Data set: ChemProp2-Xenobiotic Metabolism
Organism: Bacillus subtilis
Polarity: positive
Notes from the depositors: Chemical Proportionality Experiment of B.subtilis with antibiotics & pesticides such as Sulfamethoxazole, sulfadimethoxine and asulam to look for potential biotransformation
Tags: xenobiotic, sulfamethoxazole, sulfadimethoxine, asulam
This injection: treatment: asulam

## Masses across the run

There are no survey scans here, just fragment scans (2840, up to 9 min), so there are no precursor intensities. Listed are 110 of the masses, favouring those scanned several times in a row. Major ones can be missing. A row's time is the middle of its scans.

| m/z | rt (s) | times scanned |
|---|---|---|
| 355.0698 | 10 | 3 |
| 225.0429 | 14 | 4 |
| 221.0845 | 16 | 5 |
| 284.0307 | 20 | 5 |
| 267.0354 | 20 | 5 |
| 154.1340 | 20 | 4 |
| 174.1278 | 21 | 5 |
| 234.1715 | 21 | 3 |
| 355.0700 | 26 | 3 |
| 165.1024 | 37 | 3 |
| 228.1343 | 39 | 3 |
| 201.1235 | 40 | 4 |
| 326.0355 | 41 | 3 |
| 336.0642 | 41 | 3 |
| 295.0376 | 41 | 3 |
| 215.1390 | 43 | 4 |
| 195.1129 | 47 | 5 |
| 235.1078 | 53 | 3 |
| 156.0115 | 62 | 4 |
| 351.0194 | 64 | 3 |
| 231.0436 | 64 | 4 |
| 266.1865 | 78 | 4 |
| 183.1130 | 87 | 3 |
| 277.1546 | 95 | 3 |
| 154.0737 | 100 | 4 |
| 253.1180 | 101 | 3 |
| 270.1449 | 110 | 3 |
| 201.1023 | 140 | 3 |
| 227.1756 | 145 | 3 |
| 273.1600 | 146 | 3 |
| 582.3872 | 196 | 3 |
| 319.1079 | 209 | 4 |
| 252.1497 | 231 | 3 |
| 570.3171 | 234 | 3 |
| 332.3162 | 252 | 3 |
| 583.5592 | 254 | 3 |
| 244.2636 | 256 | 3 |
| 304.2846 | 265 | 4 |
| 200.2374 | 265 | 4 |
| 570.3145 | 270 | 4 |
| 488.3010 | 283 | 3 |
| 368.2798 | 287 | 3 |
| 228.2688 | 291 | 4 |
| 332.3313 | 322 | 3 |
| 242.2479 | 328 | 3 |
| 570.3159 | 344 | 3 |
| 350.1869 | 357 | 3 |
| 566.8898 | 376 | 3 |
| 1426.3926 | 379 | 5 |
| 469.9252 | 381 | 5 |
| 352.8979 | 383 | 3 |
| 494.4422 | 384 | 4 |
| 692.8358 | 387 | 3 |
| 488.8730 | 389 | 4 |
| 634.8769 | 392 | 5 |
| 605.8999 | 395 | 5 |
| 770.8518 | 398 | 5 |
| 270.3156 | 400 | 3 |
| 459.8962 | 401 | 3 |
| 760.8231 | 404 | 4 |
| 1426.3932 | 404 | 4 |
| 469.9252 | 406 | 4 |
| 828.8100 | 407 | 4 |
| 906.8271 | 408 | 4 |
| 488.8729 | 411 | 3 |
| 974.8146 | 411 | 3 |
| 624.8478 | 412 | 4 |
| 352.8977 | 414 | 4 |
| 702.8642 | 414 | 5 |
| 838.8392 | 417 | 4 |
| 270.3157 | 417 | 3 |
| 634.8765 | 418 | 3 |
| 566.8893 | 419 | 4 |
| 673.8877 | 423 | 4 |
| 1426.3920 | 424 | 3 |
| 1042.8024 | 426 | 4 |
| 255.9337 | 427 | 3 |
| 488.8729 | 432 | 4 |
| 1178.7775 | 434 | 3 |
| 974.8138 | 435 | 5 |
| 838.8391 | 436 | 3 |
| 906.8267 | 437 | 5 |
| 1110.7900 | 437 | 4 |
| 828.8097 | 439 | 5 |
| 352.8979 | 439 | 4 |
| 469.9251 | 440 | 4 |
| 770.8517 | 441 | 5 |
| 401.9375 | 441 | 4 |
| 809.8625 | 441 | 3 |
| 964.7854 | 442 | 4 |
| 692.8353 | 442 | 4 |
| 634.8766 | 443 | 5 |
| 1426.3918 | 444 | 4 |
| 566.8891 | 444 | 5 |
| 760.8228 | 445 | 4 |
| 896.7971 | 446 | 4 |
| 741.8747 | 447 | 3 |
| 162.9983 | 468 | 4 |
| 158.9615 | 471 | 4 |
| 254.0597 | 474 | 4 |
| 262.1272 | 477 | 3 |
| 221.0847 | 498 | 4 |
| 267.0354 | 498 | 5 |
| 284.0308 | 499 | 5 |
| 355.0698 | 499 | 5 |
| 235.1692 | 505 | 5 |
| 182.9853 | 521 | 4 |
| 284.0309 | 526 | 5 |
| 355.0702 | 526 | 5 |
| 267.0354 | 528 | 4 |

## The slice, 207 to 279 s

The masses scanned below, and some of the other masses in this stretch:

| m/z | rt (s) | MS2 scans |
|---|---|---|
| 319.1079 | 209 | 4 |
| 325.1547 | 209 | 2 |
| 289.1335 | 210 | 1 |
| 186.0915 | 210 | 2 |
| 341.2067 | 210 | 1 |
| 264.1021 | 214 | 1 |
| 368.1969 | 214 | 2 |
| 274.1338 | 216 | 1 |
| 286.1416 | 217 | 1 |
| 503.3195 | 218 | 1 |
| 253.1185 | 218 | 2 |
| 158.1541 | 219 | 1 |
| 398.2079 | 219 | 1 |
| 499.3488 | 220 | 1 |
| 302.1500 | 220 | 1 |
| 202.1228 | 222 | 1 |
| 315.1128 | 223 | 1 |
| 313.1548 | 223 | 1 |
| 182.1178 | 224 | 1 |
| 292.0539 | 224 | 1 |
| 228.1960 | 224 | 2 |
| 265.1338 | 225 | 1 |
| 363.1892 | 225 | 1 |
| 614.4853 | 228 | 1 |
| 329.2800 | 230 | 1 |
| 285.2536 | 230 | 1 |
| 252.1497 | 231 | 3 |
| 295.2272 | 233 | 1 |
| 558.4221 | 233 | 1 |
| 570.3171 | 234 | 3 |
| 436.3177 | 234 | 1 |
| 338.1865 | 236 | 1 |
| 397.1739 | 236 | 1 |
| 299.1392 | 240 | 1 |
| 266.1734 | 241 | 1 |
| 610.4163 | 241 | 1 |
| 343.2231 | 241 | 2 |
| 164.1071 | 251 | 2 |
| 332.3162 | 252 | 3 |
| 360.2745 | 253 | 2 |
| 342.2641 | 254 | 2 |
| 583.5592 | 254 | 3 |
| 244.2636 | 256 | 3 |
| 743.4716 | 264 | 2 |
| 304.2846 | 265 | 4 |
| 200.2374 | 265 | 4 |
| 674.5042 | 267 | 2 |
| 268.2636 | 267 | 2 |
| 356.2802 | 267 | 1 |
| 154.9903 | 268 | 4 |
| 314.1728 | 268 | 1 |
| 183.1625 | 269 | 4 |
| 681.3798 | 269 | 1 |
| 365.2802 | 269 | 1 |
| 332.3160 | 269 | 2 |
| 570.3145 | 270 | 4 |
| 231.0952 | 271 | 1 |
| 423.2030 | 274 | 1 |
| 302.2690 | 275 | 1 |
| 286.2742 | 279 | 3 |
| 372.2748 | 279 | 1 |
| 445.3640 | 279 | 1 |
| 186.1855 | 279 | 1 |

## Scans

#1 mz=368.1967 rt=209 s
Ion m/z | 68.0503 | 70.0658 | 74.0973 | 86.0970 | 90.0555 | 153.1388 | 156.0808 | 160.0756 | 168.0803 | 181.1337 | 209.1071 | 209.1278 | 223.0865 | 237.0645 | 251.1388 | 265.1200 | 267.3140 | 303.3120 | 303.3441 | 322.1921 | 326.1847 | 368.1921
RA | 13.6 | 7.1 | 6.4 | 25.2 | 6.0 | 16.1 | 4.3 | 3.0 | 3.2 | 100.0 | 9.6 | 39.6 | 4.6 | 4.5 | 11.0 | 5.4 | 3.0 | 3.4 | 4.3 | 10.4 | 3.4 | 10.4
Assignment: Composition C21H26N3O3+; not identified further.
Assigned peaks:
68.0503: C4H6N+
70.0658: C4H8N+
74.0973: C4H12N+
86.0970: C5H12N+
90.0555: C3H8NO2+
153.1388: C9H17N2+
156.0808: C11H10N+
181.1337: C10H17N2O+ (C11H9NO2 lost)
209.1071: C14H13N2+ (C7H13NO3 lost)
223.0865: C14H11N2O+ (C7H15NO2 lost)
251.1388: C13H19N2O3+ (C8H7N lost)
322.1921: C20H24N3O+ (CH2O2 lost)

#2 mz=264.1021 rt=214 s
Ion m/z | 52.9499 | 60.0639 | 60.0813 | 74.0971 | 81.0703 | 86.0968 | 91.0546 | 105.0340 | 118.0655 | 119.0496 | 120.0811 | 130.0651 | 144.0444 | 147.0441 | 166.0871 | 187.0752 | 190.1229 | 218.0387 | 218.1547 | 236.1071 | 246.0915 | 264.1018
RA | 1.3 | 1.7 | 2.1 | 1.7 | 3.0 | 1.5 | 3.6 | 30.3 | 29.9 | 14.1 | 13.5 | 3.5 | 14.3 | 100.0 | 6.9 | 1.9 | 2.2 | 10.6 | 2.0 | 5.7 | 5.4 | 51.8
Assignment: Composition C17H14NO2+; not identified further.
Assigned peaks:
105.0340: C7H5O+ (C10H9NO lost)
118.0655: C8H8N+ (C9H6O2 lost)
119.0496: C8H7O+ (C9H7NO lost)
144.0444: C9H6NO+ (C8H8O lost)
147.0441: C9H7O2+ (C8H7N lost)
236.1071: C16H14NO+ (CO lost)
246.0915: C17H12NO+ (H2O lost)
264.1018: C17H14NO2+ precursor

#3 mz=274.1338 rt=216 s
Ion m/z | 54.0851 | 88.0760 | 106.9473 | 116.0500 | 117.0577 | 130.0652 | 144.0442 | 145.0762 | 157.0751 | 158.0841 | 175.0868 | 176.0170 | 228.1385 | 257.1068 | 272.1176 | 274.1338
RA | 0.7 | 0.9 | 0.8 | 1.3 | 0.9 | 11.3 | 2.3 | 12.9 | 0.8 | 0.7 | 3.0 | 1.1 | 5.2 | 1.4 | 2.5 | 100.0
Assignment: Ion C18H16N3+, likely [M+H]+ of C18H15N3; structure open.
Assigned peaks:
116.0500: C8H6N+ (C10H10N2 lost)
130.0652: C9H8N+ (C9H8N2 lost)
145.0762: C9H9N2+ (C9H7N lost)
274.1338: C18H16N3+ precursor
Possible structures for C18H15N3 [M+H]+ (probability):
Cc1nc(Cc2c[nH]c3ccccc23)nc2ccccc12 (in silico), p=15%
2-(indol-1-ylmethyl)-4-methylquinazoline, Cc1nc(Cn2ccc3ccccc32)nc2ccccc12, p=6%
not listed, p=79%

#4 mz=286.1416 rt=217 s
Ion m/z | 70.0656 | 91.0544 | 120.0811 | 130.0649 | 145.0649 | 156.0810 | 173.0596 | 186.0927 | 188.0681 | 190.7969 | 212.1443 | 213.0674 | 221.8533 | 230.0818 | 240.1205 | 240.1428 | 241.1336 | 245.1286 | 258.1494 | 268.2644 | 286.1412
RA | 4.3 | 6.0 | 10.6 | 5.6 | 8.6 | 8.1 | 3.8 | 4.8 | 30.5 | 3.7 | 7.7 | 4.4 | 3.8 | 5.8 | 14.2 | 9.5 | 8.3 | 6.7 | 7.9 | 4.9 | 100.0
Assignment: Ion C15H21NNaO3+, likely [M+Na]+ of C15H21NO3; structure open.
Assigned peaks:
70.0656: C4H8N+
91.0544: C7H7+ (C8H14NNaO3 lost)
120.0811: C8H10N+ (C7H11NaO3 lost)
130.0649: C9H8N+ (C6H13NaO3 lost)
145.0649: C10H9O+ (C5H12NNaO2 lost)
156.0810: C11H10N+
173.0596: C11H9O2+
186.0927: C12H12NO+
188.0681: C9H11NNaO2+ (C6H10O lost)
212.1443: C15H18N+
286.1412: C15H21NNaO3+ precursor
Possible structures for C15H21NO3 [M+Na]+ (probability):
Phe-C6:0, CCCCCC(=O)NC(Cc1ccccc1)C(=O)O, p=21%
2-(4-methylpentanoylamino)-3-phenylpropanoic acid, CC(C)CCC(=O)NC(Cc1ccccc1)C(=O)O, p=6%
not listed, p=73%

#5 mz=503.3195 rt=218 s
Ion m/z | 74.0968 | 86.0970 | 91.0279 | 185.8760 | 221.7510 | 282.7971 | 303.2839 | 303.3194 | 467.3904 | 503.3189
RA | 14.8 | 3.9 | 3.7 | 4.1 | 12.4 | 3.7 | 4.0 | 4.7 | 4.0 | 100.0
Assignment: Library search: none. No formula scored well. By mass alone: 86.0970 C5H12N+, 74.0968 C4H12N+.

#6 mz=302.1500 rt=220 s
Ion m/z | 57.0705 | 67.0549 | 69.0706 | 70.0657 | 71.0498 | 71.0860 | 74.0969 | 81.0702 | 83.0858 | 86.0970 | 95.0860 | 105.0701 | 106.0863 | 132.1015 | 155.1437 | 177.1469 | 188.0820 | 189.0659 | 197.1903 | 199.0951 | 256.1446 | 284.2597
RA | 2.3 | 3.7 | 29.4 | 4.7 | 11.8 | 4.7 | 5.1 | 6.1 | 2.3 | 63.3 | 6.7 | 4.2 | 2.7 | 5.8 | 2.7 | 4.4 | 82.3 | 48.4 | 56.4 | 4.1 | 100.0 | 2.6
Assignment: Ion C16H20N3O3+, likely [M+H]+ of C16H19N3O3; structure open.
Assigned peaks:
69.0706: C5H9+
70.0657: C4H8N+
71.0498: C4H7O+
71.0860: C5H11+
74.0969: C4H12N+
81.0702: C6H9+
86.0970: C5H12N+
95.0860: C7H11+
105.0701: C8H9+ (C8H11N3O3 lost)
132.1015: C6H14NO2+ (C10H6N2O lost)
188.0820: C10H10N3O+ (C6H10O2 lost)
189.0659: C10H9N2O2+ (C6H11NO lost)
256.1446: C15H18N3O+ (CH2O2 lost)
Possible structures for C16H19N3O3 [M+H]+ (probability):
CCC(C)C(NC(=O)c1cc(-c2ccccc2)n[nH]1)C(=O)O, p=14%
CCC(C)C(NC(=O)c1cnc(-c2ccccc2)[nH]1)C(=O)O (in silico), p=4%
not listed, p=82%

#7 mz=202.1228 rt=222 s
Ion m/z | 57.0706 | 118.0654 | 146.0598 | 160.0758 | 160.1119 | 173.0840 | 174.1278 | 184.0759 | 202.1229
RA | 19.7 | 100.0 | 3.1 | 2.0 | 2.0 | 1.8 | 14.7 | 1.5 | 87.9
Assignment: Ion C13H16NO+, likely [M+H]+ of C13H15NO; structure open.
Assigned peaks:
57.0706: C4H9+ (C9H7NO lost)
118.0654: C8H8N+ (C5H8O lost)
174.1278: C12H16N+ (CO lost)
202.1229: C13H16NO+ precursor
Possible structures for C13H15NO [M+H]+ (probability):
1-(1H-indol-3-yl)-2-methylbutan-1-one, CCC(C)C(=O)c1c[nH]c2ccccc12, p=10%
not listed, p=90%

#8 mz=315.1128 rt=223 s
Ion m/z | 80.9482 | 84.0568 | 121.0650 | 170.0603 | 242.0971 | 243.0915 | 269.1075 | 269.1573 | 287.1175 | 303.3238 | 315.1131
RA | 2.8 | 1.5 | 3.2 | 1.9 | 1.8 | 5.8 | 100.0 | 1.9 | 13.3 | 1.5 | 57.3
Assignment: Ion C20H15N2O2+, likely [M+H]+ of C20H14N2O2; structure open.
Assigned peaks:
243.0915: C17H11N2+ (C3H4O2 lost)
269.1075: C19H13N2+ (CH2O2 lost)
315.1131: C20H15N2O2+ precursor
Possible structures for C20H14N2O2 [M+H]+ (probability):
O=C(O)c1cc2c([nH]c3ccccc32)c(C=Cc2ccccc2)n1, p=49%
C=C(c1ccccc1)c1nc(C(=O)O)cc2c1[nH]c1ccccc12, p=7%
not listed, p=44%

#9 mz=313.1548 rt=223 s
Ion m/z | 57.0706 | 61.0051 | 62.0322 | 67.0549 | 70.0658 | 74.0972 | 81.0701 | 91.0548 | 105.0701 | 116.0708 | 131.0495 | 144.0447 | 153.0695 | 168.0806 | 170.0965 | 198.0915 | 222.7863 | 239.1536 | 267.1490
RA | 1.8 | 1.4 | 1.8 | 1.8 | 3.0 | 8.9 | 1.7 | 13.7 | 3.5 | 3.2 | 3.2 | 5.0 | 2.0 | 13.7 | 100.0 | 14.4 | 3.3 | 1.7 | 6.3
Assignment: Ion C18H21N2O3+, likely [M+H]+ of C18H20N2O3; structure open.
Assigned peaks:
74.0972: C4H12N+
91.0548: C7H7+
144.0447: C9H6NO+ (C9H15NO2 lost)
168.0806: C12H10N+ (C6H11NO3 lost)
170.0965: C12H12N+ (C6H9NO3 lost)
198.0915: C13H12NO+ (C5H9NO2 lost)
267.1490: C17H19N2O+ (CH2O2 lost)

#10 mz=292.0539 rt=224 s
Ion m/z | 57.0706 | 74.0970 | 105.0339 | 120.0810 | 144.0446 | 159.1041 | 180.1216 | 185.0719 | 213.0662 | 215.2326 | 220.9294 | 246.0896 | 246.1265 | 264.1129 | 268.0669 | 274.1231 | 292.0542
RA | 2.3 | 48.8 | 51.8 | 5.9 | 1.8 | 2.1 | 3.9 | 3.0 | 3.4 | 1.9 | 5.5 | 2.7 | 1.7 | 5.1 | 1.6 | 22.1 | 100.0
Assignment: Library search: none. No formula scored well. By mass alone: 74.0970 C4H12N+.

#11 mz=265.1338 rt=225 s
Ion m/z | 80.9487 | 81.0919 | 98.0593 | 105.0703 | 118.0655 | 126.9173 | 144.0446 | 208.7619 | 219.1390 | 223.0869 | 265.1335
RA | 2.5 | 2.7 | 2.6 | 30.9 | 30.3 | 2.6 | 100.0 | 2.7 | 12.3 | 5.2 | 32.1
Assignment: Ion C17H17N2O+, likely [M+H]+ of C17H16N2O; structure open.
Assigned peaks:
105.0703: C8H9+ (C9H8N2O lost)
118.0655: C8H8N+ (C9H9NO lost)
144.0446: C9H6NO+ (C8H11N lost)
223.0869: C14H11N2O+ (C3H6 lost)
265.1335: C17H17N2O+ precursor

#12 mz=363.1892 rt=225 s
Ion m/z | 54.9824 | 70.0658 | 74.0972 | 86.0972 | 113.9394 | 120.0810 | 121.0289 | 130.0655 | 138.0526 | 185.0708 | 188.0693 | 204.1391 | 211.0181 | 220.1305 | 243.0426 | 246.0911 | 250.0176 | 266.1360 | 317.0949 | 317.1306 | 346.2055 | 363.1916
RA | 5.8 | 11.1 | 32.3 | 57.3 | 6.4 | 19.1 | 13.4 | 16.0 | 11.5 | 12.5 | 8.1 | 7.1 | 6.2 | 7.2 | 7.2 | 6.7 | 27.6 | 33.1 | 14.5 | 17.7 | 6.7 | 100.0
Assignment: Ion C17H28N2NaO5+, likely [M+Na]+ of C17H28N2O5; structure open.
Assigned peaks:
70.0658: C4H8N+
74.0972: C4H12N+
86.0972: C5H12N+
120.0810: C8H10N+
121.0289: C7H5O2+
130.0655: C9H8N+
138.0526: C5H9NNaO2+
185.0708: C11H9N2O+
188.0693: C9H11NNaO2+ (C8H17NO3 lost)
204.1391: C13H18NO+ (C4H10NNaO4 lost)
220.1305: C11H19NNaO2+ (C6H9NO3 lost)
266.1360: C12H21NNaO4+ (C5H7NO lost)
363.1916: C17H28N2NaO5+ precursor

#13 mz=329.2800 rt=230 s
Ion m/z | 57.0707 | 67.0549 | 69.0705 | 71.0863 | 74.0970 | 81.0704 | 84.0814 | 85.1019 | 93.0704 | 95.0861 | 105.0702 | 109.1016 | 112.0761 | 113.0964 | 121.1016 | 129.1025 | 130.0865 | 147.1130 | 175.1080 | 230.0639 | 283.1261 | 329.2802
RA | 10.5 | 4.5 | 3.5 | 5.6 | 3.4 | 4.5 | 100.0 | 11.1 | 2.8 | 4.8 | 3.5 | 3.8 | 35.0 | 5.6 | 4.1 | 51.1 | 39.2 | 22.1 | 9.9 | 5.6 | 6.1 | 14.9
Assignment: Ion C18H37N2O3+, likely [M+H]+ of C18H36N2O3; structure open.
Assigned peaks:
57.0707: C4H9+
67.0549: C5H7+
71.0863: C5H11+
81.0704: C6H9+
84.0814: C5H10N+
85.1019: C6H13+
95.0861: C7H11+
112.0761: C6H10NO+
113.0964: C7H13O+
121.1016: C9H13+
129.1025: C6H13N2O+
130.0865: C6H12NO2+ (C12H25NO lost)
147.1130: C6H15N2O2+ (C12H22O lost)
175.1080: C7H15N2O3+ (C11H22 lost)
329.2802: C18H37N2O3+ precursor
Possible structures for C18H36N2O3 [M+H]+ (probability):
Lys-C12:0, CCCCCCCCCCCC(=O)NC(CCCCN)C(=O)O, p=28%
Lauroyl Lysine, CCCCCCCCCCCC(=O)NCCCCC(N)C(=O)O, p=5%
not listed, p=67%

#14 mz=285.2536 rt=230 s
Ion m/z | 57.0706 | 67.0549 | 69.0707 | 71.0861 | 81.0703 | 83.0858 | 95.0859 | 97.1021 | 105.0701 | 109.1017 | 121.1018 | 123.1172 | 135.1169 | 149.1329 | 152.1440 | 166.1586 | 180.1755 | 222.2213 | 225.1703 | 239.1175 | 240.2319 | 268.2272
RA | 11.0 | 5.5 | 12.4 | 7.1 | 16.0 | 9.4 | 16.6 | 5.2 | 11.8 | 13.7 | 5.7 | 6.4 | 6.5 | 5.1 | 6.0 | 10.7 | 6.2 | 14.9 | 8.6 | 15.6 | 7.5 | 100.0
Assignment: Composition C16H33N2O2+; not identified further.
Assigned peaks:
57.0706: C4H9+
67.0549: C5H7+
69.0707: C5H9+
71.0861: C5H11+
81.0703: C6H9+
83.0858: C6H11+
95.0859: C7H11+ (C9H22N2O2 lost)
97.1021: C7H13+ (C9H20N2O2 lost)
105.0701: C8H9+
109.1017: C8H13+ (C8H20N2O2 lost)
121.1018: C9H13+
123.1172: C9H15+ (C7H18N2O2 lost)
135.1169: C10H15+
149.1329: C11H17+
152.1440: C10H18N+ (C6H15NO2 lost)
166.1586: C11H20N+ (C5H13NO2 lost)
180.1755: C12H22N+ (C4H11NO2 lost)
222.2213: C15H28N+ (CH5NO2 lost)
240.2319: C15H30NO+ (CH3NO lost)
268.2272: C16H30NO2+ (NH3 lost)
Possible structures for C16H29NO2 [M+NH4]+ (probability):
15-cyanopentadecanoic acid, N#CCCCCCCCCCCCCCCC(=O)O, p=18%
not listed, p=82%

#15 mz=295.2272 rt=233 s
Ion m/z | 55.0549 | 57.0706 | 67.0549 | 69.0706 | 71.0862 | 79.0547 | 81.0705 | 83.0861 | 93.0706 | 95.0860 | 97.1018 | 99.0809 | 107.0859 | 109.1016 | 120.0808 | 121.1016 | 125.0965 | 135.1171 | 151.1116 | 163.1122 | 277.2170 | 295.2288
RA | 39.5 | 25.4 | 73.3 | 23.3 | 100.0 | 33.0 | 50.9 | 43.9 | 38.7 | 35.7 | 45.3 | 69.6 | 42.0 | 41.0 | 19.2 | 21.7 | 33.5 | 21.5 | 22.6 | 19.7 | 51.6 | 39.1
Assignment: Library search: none. No formula scored well. Losses from the precursor: H2O to 277.2170. By mass alone: 163.1122 C11H15O+, 151.1116 C10H15O+, 135.1171 C10H15+, 125.0965 C8H13O+, 121.1016 C9H13+, 109.1016 C8H13+, 107.0859 C8H11+, 99.0809 C6H11O+, 97.1018 C7H13+, 95.0860 C7H11+, 83.0861 C6H11+, 81.0705 C6H9+, 79.0547 C6H7+, 71.0862 C5H11+.

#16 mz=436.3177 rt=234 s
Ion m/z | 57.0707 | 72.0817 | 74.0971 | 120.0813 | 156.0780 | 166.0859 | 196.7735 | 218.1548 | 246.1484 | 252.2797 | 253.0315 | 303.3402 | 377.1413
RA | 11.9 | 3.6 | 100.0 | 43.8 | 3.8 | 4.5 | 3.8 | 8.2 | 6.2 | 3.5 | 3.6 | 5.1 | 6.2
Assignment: Ion formula probably C24H42N3O4+.
Assigned peaks:
57.0707: C4H9+
74.0971: C4H12N+
120.0813: C8H10N+
166.0859: C9H12NO2+
218.1548: C14H20NO+
246.1484: C15H20NO2+ (C9H22N2O2 lost)

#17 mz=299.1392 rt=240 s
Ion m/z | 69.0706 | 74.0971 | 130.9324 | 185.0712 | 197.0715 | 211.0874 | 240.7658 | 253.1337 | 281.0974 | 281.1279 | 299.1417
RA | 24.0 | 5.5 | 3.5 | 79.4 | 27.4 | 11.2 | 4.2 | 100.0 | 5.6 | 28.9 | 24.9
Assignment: Ion C17H19N2O3+, likely [M+H]+ of C17H18N2O3; structure open.
Assigned peaks:
69.0706: C5H9+
74.0971: C4H12N+
185.0712: C11H9N2O+ (C6H10O2 lost)
197.0715: C12H9N2O+ (C5H10O2 lost)
211.0874: C13H11N2O+ (C4H8O2 lost)
253.1337: C16H17N2O+ (CH2O2 lost)
299.1417: C17H19N2O3+ precursor

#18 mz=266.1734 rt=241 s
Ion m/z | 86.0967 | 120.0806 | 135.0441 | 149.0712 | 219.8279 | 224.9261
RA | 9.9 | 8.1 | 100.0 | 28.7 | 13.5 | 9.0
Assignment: Ion formula probably C13H25NNaO3+. This ion alone may not settle the call.

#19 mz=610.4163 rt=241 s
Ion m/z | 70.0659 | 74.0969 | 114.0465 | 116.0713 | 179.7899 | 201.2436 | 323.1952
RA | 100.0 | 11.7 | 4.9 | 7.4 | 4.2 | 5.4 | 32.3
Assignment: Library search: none. No formula scored well. By mass alone: 116.0713 C5H10NO2+, 74.0969 C4H12N+.

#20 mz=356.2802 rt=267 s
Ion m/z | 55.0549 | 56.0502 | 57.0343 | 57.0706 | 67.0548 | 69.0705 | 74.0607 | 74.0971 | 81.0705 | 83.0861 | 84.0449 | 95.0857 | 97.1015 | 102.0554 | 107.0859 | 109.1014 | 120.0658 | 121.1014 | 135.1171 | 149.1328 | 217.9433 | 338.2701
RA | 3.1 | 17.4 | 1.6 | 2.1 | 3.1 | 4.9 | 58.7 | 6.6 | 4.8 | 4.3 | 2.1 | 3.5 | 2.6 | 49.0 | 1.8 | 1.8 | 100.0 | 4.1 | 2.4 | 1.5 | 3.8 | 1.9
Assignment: A weak lead: FA 16:1 amide of threonine, C20H37NO4, [M+H]+.
Assigned peaks:
56.0502: C3H6N+
69.0705: C5H9+
74.0607: C3H8NO+
74.0971: C4H12N+
81.0705: C6H9+
83.0861: C6H11+
102.0554: C4H8NO2+
120.0658: C4H10NO3+
121.1014: C9H13+

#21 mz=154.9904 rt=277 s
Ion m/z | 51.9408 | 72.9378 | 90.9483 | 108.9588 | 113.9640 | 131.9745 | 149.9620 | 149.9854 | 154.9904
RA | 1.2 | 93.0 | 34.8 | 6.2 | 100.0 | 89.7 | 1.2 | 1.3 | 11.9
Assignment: Likely inorganic or metal-containing ion.

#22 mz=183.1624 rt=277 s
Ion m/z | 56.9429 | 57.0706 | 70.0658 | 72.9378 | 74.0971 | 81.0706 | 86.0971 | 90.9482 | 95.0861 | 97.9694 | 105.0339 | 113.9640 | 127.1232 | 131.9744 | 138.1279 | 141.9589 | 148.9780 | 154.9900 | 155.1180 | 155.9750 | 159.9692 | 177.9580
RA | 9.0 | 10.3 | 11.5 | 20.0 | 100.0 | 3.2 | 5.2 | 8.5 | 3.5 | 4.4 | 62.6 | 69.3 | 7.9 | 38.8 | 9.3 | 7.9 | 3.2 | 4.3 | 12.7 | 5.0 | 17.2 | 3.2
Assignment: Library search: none. No formula scored well. By mass alone: 138.1279 C9H16N+, 127.1232 C7H15N2+, 86.0971 C5H12N+.

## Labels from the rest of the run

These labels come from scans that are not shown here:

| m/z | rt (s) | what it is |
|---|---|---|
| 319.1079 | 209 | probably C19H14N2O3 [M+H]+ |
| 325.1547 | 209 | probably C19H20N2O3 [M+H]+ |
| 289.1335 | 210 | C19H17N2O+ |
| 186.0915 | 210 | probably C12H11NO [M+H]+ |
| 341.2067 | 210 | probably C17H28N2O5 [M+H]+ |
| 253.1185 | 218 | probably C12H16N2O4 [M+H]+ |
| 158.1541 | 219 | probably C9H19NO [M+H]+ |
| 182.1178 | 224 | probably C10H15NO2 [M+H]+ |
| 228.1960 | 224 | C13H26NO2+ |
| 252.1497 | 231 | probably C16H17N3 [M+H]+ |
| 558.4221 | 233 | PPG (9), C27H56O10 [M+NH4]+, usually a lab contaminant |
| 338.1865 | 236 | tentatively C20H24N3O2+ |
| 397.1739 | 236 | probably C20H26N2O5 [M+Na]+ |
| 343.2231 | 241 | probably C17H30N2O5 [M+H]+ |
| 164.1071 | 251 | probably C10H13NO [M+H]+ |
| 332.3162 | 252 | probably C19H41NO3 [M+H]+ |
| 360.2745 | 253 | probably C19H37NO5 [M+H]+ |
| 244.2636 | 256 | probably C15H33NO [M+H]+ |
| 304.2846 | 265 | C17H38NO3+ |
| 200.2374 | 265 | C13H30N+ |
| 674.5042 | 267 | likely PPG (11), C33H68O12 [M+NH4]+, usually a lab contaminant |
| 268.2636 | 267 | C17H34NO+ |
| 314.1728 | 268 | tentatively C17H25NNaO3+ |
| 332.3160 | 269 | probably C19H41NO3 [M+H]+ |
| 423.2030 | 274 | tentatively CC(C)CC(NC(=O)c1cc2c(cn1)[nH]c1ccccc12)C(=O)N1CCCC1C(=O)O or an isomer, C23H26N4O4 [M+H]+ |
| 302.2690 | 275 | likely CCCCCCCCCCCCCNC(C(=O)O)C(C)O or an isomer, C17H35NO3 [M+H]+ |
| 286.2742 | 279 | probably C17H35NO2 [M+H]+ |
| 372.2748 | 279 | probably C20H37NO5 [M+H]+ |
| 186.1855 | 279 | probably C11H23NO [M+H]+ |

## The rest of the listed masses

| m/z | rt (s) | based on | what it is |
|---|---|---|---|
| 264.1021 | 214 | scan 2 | C17H14NO2+ |
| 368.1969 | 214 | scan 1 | C21H26N3O3+ |
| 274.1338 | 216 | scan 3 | probably C18H15N3 [M+H]+ |
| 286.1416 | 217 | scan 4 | probably C15H21NO3 [M+Na]+ |
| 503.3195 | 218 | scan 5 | unknown |
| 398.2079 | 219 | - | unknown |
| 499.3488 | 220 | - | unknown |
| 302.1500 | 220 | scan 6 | probably C16H19N3O3 [M+H]+ |
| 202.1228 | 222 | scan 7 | probably C13H15NO [M+H]+ |
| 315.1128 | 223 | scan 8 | probably C20H14N2O2 [M+H]+ |
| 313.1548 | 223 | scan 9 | probably C18H20N2O3 [M+H]+ |
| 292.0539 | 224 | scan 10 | unknown |
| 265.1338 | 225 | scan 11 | probably C17H16N2O [M+H]+ |
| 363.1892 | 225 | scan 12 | probably C17H28N2O5 [M+Na]+ |
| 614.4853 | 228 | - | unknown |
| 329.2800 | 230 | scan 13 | probably C18H36N2O3 [M+H]+ |
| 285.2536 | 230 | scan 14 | C16H33N2O2+ |
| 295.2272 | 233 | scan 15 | unknown |
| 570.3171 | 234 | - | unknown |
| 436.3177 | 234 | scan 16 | tentatively C24H42N3O4+ |
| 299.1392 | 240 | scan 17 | probably C17H18N2O3 [M+H]+ |
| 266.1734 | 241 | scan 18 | tentatively C13H25NNaO3+ |
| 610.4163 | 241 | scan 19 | unknown |
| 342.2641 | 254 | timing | probably [M+H-H2O]+ of the molecule that gives 360.2745 (C19H37NO5) |
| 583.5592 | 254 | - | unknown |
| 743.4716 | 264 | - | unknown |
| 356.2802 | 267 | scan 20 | tentatively FA 16:1 amide of threonine, C20H37NO4 [M+H]+ |
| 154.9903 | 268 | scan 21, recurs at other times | probably an inorganic or metal-containing ion (perhaps background, or a peak's tail) |
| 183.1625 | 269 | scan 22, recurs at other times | unknown (perhaps background, or a peak's tail) |
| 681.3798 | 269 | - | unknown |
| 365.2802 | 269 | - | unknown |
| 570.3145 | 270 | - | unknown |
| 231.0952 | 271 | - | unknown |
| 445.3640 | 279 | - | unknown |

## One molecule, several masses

- At 253 s, 2 masses probably come from one molecule, C19H37NO5: 360.2745 [M+H]+ and 342.2641 [M+H-H2O]+.